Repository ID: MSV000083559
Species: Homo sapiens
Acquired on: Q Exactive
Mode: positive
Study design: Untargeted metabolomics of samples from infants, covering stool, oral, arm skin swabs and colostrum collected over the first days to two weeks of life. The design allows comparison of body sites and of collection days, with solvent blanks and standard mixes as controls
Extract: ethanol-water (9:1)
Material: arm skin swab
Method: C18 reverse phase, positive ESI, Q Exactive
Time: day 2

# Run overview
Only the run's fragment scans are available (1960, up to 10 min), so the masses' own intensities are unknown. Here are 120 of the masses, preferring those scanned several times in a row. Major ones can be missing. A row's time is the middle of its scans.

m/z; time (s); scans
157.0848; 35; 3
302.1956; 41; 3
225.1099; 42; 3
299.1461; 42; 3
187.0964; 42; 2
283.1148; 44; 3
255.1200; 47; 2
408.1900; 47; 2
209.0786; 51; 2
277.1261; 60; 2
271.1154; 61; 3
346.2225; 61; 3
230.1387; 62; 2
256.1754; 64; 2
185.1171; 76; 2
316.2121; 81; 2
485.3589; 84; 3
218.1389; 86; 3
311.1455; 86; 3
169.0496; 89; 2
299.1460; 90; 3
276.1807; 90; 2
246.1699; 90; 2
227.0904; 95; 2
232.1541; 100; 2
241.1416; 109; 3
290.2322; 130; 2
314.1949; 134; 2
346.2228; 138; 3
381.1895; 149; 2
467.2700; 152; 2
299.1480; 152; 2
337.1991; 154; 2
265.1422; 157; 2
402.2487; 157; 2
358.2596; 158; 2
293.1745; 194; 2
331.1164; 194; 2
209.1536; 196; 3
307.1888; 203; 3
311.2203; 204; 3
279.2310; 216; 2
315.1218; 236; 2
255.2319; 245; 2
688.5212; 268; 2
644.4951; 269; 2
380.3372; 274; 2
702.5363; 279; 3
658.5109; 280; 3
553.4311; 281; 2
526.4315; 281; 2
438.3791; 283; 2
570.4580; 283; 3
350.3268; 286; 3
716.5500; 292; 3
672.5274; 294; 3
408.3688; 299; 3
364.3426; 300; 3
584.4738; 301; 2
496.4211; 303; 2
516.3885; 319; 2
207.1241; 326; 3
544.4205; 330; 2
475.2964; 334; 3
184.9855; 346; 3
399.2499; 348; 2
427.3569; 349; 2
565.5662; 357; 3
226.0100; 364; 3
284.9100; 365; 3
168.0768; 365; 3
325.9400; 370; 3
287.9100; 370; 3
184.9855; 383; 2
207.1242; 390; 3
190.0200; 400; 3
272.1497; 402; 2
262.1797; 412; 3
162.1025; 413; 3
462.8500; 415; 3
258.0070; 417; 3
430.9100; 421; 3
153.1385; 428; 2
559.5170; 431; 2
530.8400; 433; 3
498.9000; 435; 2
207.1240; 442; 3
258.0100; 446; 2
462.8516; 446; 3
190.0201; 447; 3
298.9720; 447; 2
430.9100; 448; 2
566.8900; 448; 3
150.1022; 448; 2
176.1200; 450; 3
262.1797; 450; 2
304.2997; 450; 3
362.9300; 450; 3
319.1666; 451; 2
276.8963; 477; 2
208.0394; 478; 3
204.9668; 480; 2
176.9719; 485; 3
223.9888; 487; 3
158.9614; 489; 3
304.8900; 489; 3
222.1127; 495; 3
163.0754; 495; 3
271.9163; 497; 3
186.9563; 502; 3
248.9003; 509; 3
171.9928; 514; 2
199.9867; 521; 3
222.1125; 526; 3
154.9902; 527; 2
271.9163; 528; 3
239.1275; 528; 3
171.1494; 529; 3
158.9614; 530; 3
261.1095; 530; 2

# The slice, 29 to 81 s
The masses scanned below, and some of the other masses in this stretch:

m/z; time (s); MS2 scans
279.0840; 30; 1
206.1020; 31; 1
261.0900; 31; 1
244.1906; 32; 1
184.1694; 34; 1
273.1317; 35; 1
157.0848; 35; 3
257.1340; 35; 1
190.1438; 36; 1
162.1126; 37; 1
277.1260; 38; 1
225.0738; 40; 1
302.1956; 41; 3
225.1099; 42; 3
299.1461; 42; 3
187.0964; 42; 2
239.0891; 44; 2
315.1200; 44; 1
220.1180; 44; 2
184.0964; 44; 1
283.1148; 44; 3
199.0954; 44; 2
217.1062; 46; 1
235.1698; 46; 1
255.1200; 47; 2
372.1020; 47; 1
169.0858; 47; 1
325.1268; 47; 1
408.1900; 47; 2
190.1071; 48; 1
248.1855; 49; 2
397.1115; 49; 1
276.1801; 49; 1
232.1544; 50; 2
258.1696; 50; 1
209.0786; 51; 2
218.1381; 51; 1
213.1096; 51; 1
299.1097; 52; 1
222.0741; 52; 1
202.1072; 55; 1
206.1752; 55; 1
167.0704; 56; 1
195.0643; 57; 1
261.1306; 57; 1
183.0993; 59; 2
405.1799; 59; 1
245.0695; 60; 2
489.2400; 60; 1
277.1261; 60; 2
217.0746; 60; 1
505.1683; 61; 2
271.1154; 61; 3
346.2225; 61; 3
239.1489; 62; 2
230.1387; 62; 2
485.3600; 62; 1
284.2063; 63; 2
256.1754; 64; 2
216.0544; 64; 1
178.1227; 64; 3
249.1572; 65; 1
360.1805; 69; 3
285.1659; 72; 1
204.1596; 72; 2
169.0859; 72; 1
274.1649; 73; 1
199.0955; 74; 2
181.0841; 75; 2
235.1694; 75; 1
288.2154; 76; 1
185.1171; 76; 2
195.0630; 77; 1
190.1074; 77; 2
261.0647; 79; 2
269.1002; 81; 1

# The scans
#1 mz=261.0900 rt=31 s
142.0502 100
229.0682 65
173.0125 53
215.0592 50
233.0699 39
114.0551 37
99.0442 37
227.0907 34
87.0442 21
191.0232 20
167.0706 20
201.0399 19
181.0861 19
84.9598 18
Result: Low-mass fragments fit 142.0502 C6H8NO3+, 114.0551 C5H8NO2+, 99.0442 C5H7O2+, 87.0442 C4H7O2+.

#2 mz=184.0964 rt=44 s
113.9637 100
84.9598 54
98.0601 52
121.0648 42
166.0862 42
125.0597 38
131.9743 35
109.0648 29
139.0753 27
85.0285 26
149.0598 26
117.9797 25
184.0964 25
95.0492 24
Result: The ion is C9H14NO3+. Confidence 0.99.
Peaks: m/z 184.0964 precursor; m/z 166.0862 C9H12NO2+ (loss of H2O); m/z 149.0598 C9H9O2+ (loss of H2O + NH3); m/z 139.0753 C8H11O2+ (loss of CH3NO); m/z 125.0597 C7H9O2+ (loss of C2H5NO); m/z 121.0648 C8H9O+ (loss of CH5NO2); m/z 109.0648 C7H9O+ (loss of C2H5NO2); m/z 98.0601 C5H8NO+ (loss of C4H6O2); m/z 95.0492 C6H7O+ (loss of C3H7NO2); m/z 85.0285 C4H5O2+ (loss of C5H9NO)

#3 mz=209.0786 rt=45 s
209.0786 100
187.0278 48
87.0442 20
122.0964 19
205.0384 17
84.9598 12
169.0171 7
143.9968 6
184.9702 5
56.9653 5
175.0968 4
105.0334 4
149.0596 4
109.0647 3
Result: The ion is C9H14NaO4+. Another ion of the same compound would help confirm this.

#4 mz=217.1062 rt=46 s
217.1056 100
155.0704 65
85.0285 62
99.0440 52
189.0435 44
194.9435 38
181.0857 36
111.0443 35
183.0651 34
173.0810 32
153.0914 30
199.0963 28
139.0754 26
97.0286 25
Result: Best ion formula, uncertain: C9H14N4NaO+. This scan alone may not settle the call.

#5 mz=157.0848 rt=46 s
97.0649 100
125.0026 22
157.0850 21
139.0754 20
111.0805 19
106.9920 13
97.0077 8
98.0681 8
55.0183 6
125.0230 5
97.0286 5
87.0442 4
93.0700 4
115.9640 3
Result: Precursor loses H2O to 139.0754, CH2O2 to 111.0805, C2H4O2 to 97.0649. Low-mass fragments fit 55.0183 C3H3O+.

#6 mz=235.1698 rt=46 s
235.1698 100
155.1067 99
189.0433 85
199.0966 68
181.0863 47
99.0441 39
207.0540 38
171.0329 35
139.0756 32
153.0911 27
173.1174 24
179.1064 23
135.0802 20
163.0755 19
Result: C15H23O2+; most likely C15H22O2 as [M+H]+. No structure assigned. Confidence 0.84.
Peaks: m/z 235.1698 precursor; m/z 179.1064 C11H15O2+ (loss of C4H8); m/z 163.0755 C10H11O2+ (loss of C5H12); m/z 155.1067 C9H15O2+ (loss of C6H8); m/z 153.0911 C9H13O2+ (loss of C6H10); m/z 139.0756 C8H11O2+ (loss of C7H12); m/z 135.0802 C9H11O+; m/z 99.0441 C5H7O2+

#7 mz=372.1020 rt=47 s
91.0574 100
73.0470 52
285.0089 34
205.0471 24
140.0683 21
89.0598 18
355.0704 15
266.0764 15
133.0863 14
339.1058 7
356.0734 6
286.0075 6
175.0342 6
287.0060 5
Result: Likely metal adduct ion. Confidence 0.97.

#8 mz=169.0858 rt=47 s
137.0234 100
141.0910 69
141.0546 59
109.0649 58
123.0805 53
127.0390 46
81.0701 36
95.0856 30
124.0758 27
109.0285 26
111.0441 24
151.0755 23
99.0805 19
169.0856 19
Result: C9H13O3+; most likely C9H12O3 as [M+H]+. No structure assigned. Confidence 0.76.
Peaks: m/z 169.0856 precursor; m/z 151.0755 C9H11O2+ (loss of H2O); m/z 141.0910 C8H13O2+ (loss of CO); m/z 141.0546 C7H9O3+ (loss of C2H4); m/z 127.0390 C6H7O3+ (loss of C3H6); m/z 123.0805 C8H11O+ (loss of CH2O2); m/z 111.0441 C6H7O2+ (loss of C3H6O); m/z 109.0649 C7H9O+ (loss of C2H4O2); m/z 109.0285 C6H5O2+ (loss of C3H8O); m/z 99.0805 C6H11O+ (loss of C3H2O2); m/z 95.0856 C7H11+ (loss of C2H2O3); m/z 81.0701 C6H9+ (loss of C3H4O3)
Chance of each structure for C9H12O3 [M+H]+: Epoxyoxophorone, CC1(C)CC(=O)C2OC2(C)C1=O: 5%; 8-oxaspiro[4.5]decane-7,9-dione, O=C1CC2(CCCC2)CC(=O)O1: 5%; none of these: 90%

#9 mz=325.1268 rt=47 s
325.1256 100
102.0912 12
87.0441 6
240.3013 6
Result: Best ion formula, uncertain: C14H22NaO7+. This scan alone may not settle the call.

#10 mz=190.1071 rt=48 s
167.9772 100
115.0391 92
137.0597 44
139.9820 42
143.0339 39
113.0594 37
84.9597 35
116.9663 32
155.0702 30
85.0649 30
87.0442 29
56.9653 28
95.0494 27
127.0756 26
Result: C8H16NO4+; most likely C8H12O4 as [M+NH4]+. No structure assigned. Confidence 0.91.
Peaks: m/z 155.0702 C8H11O3+ (loss of H2O + NH3); m/z 137.0597 C8H9O2+ (loss of 2 H2O + NH3); m/z 127.0756 C7H11O2+ (loss of CH5NO2); m/z 115.0391 C5H7O3+ (loss of C3H9NO); m/z 113.0594 C6H9O2+ (loss of C2H7NO2); m/z 95.0494 C6H7O+; m/z 87.0442 C4H7O2+; m/z 85.0649 C5H9O+

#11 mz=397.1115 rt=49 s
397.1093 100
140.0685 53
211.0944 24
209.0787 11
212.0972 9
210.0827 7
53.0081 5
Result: Best ion formula, uncertain: C16H22NaO10+. This scan alone may not settle the call.

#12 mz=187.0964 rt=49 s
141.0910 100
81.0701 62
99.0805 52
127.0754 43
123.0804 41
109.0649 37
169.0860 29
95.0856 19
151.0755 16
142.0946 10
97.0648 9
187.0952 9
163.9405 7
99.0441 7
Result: The ion is C9H15O4+. Confidence 1.00.
Peaks: m/z 187.0952 precursor; m/z 169.0860 C9H13O3+ (loss of H2O); m/z 151.0755 C9H11O2+ (loss of 2 H2O); m/z 141.0910 C8H13O2+ (loss of CH2O2); m/z 127.0754 C7H11O2+ (loss of C2H4O2); m/z 123.0804 C8H11O+ (loss of CH2O2 + H2O); m/z 109.0649 C7H9O+ (loss of C2H6O3); m/z 99.0805 C6H11O+ (loss of C3H4O3); m/z 99.0441 C5H7O2+ (loss of C4H8O2); m/z 97.0648 C6H9O+ (loss of C3H6O3); m/z 95.0856 C7H11+ (loss of C2H4O4); m/z 81.0701 C6H9+

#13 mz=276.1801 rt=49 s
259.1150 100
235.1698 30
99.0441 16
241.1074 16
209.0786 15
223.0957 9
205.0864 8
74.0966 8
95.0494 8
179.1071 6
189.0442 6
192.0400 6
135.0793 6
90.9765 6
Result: Best ion formula, uncertain: C13H26NO5+. Another ion of the same compound would help confirm this. Some main peaks are unassigned, so the spectrum may be mixed.

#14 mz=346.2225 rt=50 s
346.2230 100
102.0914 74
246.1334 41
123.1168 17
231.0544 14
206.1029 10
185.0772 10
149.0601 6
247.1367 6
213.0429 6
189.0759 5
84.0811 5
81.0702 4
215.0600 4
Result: C17H32NO6+; most likely C17H31NO6 as [M+H]+. No structure assigned. Confidence 0.95.
Peaks: m/z 346.2230 precursor; m/z 246.1334 C11H20NO5+; m/z 206.1029 C8H16NO5+; m/z 189.0759 C8H13O5+; m/z 149.0601 C9H9O2+; m/z 123.1168 C9H15+; m/z 102.0914 C5H12NO+; m/z 84.0811 C5H10N+; m/z 81.0702 C6H9+
Chance of each structure for C17H31NO6 [M+H]+: CC1(C)CC(O)CC(C)(C)N1CCOC(=O)CCC(=O)OCCO (in silico): 11%; COC(=O)CC(OCCN1C(C)(C)CC(O)CC1(C)C)C(=O)OC: 8%; none of these: 81%

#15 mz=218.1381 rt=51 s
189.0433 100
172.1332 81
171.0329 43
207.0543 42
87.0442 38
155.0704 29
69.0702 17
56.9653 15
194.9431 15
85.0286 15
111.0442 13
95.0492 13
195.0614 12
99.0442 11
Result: The ion is C10H20NO4+.

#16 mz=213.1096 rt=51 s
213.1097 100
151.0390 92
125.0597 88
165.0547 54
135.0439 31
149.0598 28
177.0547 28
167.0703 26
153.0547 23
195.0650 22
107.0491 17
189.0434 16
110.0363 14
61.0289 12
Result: Best ion formula, uncertain: C9H18NaO4+. This spectrum alone may not be enough to confirm it. Some main peaks are unassigned, so the spectrum may be mixed.

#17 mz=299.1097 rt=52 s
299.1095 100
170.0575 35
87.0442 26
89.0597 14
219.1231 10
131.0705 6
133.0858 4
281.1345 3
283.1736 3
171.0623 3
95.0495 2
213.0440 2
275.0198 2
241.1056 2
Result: Best ion formula, uncertain: C12H20NaO7+. This scan alone may not settle the call. Confidence 0.69.
Peaks: m/z 299.1095 precursor; m/z 241.1056 C10H18NaO5+ (loss of C2H2O2); m/z 219.1231 C10H19O5+ (loss of C2HNaO2); m/z 170.0575 C8H10O4+•; m/z 133.0858 C6H13O3+; m/z 131.0705 C6H11O3+; m/z 95.0495 C6H7O+; m/z 89.0597 C4H9O2+; m/z 87.0442 C4H7O2+
Chance of each structure for C12H20O7 [M+Na]+: Triethyl citrate, CCOC(=O)CC(O)(CC(=O)OCC)C(=O)OCC: 21%; 3R-[3R-(3R-Hydroxybutyryloxy)-butyryloxy)buteric acid, CC(O)CC(=O)OC(C)CC(=O)OC(C)CC(=O)O: 3%; none of these: 76%

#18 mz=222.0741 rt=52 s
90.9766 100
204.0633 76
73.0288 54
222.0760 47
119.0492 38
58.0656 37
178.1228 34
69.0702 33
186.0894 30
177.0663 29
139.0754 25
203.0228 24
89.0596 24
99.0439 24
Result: C9H13NNaO4+; most likely C9H13NO4 as [M+Na]+. No structure assigned. This scan alone may not settle the call. Confidence 0.72.
Peaks: m/z 222.0760 precursor; m/z 204.0633 C9H11NNaO3+ (loss of H2O); m/z 139.0754 C8H11O2+ (loss of CH2NNaO2); m/z 119.0492 C8H7O+; m/z 99.0439 C5H7O2+; m/z 89.0596 C4H9O2+; m/z 73.0288 C3H5O2+; m/z 69.0702 C5H9+; m/z 58.0656 C3H8N+

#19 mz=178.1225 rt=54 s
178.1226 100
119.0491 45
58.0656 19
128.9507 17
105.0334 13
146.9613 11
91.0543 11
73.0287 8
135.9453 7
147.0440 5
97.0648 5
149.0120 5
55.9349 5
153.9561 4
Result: C11H16NO+; most likely C11H16NO as [M]+. No structure assigned. Confidence 0.81.
Peaks: m/z 178.1226 precursor; m/z 119.0491 C8H7O+ (loss of C3H9N); m/z 105.0334 C7H5O+ (loss of C4H11N); m/z 97.0648 C6H9O+ (loss of C5H7N); m/z 91.0543 C7H7+ (loss of C4H9NO); m/z 58.0656 C3H8N+
Chance of each structure for C11H16NO [M]+: trimethyl(phenacyl)azanium, C[N+](C)(C)CC(=O)c1ccccc1: 51%; none of these: 49%

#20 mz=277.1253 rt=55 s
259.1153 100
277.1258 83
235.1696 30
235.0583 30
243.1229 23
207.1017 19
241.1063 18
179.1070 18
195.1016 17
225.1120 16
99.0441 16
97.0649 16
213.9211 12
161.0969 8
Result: Best ion formula, uncertain: C10H22NaO7+. This scan alone may not settle the call.

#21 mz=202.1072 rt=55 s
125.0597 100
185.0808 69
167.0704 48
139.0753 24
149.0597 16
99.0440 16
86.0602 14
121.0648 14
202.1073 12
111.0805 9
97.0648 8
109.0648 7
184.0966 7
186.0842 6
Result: The ion is C9H16NO4+. Confidence 1.00.
Peaks: m/z 202.1073 precursor; m/z 185.0808 C9H13O4+ (loss of NH3); m/z 184.0966 C9H14NO3+ (loss of H2O); m/z 167.0704 C9H11O3+ (loss of H2O + NH3); m/z 149.0597 C9H9O2+ (loss of 2 H2O + NH3); m/z 139.0753 C8H11O2+ (loss of CH5NO2); m/z 125.0597 C7H9O2+ (loss of C2H7NO2); m/z 121.0648 C8H9O+; m/z 111.0805 C7H11O+ (loss of C2H5NO3); m/z 109.0648 C7H9O+ (loss of C2H7NO3); m/z 99.0440 C5H7O2+; m/z 97.0648 C6H9O+

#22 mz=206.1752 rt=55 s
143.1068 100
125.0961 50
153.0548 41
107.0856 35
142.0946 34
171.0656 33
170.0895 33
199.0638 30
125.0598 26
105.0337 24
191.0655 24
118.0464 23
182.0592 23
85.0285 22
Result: C10H24NO3+; most likely C10H20O3 as [M+NH4]+. No structure assigned.

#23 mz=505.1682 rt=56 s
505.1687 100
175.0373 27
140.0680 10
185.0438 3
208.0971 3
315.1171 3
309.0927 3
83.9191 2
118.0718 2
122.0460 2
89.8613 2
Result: C23H30NaO11+; most likely C23H30O11 as [M+Na]+. No structure assigned. This scan alone may not settle the call. Confidence 0.80.
Peaks: m/z 505.1687 precursor; m/z 185.0438 C8H9O5+; m/z 175.0373 C8H8NaO3+
Chance of each structure for C23H30O11 [M+Na]+: COc1cc(C(CO)C(O)c2ccc(OC3OC(CO)C(O)C(O)C3O)c(OC)c2)ccc1O: 12%; none of these: 88%

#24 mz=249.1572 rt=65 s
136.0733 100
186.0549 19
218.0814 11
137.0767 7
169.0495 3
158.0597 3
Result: The ion is C12H22N2NaO2+. Another ion of the same compound would help confirm this. Confidence 0.96.
Peaks: m/z 136.0733 C6H11NNaO+

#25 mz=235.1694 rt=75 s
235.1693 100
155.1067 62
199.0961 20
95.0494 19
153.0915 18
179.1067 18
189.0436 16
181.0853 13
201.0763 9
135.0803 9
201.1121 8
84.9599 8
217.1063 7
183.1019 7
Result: C15H23O2+; most likely C15H22O2 as [M+H]+. No structure assigned. Confidence 0.80.
Peaks: m/z 235.1693 precursor; m/z 179.1067 C11H15O2+ (loss of C4H8); m/z 155.1067 C9H15O2+ (loss of C6H8); m/z 153.0915 C9H13O2+ (loss of C6H10); m/z 135.0803 C9H11O+; m/z 95.0494 C6H7O+

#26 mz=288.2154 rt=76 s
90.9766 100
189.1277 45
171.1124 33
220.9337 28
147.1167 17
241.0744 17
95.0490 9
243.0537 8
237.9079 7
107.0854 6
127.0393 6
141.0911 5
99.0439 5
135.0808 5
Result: Best ion formula, uncertain: C15H30NO4+. This scan alone may not settle the call. Some main peaks are unassigned, so the spectrum may be mixed.

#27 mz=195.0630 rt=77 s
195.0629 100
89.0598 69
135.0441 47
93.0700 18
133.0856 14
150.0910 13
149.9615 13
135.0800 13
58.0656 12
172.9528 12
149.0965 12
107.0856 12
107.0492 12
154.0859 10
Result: Best ion formula, uncertain: C8H12NaO4+. This scan alone may not settle the call. Confidence 0.77.
Peaks: m/z 195.0629 precursor; m/z 135.0441 C8H7O2+; m/z 107.0492 C7H7O+; m/z 93.0700 C7H9+; m/z 89.0598 C4H9O2+

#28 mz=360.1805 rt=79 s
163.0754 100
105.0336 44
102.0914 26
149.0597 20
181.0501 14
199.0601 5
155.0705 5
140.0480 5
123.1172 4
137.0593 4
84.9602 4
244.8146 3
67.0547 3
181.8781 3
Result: Best ion formula, uncertain: C20H26NO5+. Confidence 0.62.
Peaks: m/z 199.0601 C9H11O5+; m/z 181.0501 C9H9O4+; m/z 163.0754 C10H11O2+; m/z 155.0705 C8H11O3+; m/z 149.0597 C9H9O2+; m/z 123.1172 C9H15+; m/z 105.0336 C7H5O+

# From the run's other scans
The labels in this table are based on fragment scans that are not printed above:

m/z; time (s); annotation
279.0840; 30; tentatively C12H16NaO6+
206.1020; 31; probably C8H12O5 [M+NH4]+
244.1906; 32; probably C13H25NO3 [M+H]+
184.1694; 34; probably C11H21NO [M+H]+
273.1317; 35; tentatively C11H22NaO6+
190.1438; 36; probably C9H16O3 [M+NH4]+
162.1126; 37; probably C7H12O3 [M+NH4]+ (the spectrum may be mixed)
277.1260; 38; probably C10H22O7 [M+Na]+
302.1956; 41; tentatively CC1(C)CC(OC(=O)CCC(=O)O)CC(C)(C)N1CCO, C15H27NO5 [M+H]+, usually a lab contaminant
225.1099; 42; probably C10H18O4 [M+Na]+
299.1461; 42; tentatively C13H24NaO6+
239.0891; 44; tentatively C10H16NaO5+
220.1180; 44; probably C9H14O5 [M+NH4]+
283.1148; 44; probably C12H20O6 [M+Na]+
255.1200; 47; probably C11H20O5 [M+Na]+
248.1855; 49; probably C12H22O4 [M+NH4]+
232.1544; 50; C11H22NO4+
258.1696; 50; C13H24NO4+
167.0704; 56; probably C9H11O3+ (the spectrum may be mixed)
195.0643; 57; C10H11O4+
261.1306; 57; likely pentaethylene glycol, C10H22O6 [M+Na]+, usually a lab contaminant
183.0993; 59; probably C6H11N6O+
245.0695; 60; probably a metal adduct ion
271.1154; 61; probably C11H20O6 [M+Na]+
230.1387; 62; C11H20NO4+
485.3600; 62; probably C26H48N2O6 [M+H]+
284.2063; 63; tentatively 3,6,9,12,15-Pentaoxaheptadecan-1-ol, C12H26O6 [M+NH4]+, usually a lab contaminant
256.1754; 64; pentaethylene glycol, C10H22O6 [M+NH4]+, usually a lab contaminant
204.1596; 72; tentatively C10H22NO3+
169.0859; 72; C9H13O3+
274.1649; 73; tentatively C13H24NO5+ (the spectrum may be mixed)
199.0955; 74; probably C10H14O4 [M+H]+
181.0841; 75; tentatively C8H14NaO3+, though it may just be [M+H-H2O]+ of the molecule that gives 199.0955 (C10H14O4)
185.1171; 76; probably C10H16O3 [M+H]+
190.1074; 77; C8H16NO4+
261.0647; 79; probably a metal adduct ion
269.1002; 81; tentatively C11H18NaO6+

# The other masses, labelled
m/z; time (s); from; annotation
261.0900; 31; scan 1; no label
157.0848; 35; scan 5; no label
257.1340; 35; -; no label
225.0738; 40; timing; probably [M+Na]+ of the molecule that gives 220.1180 (C9H14O5)
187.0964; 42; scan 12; C9H15O4+
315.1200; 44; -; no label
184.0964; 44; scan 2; C9H14NO3+
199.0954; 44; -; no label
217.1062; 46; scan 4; tentatively C9H14N4NaO+
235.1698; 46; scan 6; probably C15H22O2 [M+H]+
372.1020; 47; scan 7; probably a metal adduct ion
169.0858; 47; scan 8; probably C9H12O3 [M+H]+
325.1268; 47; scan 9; tentatively C14H22NaO7+
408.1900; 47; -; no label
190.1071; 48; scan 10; probably C8H12O4 [M+NH4]+
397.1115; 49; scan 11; tentatively C16H22NaO10+
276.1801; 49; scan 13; tentatively C13H26NO5+ (the spectrum may be mixed)
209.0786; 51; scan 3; probably C9H14NaO4+
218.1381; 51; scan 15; probably C10H20NO4+
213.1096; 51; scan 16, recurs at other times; tentatively C9H18NaO4+ (the spectrum may be mixed) (perhaps background, or a peak's tail)
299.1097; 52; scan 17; tentatively C12H20NaO7+
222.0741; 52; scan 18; probably C9H13NO4 [M+Na]+
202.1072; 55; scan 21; C9H16NO4+
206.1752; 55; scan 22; probably C10H20O3 [M+NH4]+
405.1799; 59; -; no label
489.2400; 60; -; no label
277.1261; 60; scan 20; tentatively C10H22NaO7+
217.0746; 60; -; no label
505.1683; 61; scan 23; probably C23H30O11 [M+Na]+
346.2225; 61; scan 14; probably C17H31NO6 [M+H]+
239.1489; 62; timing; probably [M+H]+ of the molecule that gives 256.1754 (pentaethylene glycol), usually a lab contaminant
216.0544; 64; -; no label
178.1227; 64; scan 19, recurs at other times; probably C11H16NO [M]+ (perhaps background, or a peak's tail)
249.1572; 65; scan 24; probably C12H22N2NaO2+
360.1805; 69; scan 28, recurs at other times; tentatively C20H26NO5+ (perhaps background, or a peak's tail)
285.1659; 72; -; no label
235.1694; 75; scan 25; probably C15H22O2 [M+H]+
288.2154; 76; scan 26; tentatively C15H30NO4+ (the spectrum may be mixed)
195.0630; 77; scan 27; tentatively C8H12NaO4+

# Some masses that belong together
- At 44 s, 2 masses probably come from one molecule, C9H14O5: 220.1180 [M+NH4]+ and 225.0738 [M+Na]+.
- At 64 s, 2 masses probably come from one molecule, pentaethylene glycol (C10H22O6), usually a lab contaminant: 256.1754 [M+NH4]+ and 239.1489 [M+H]+.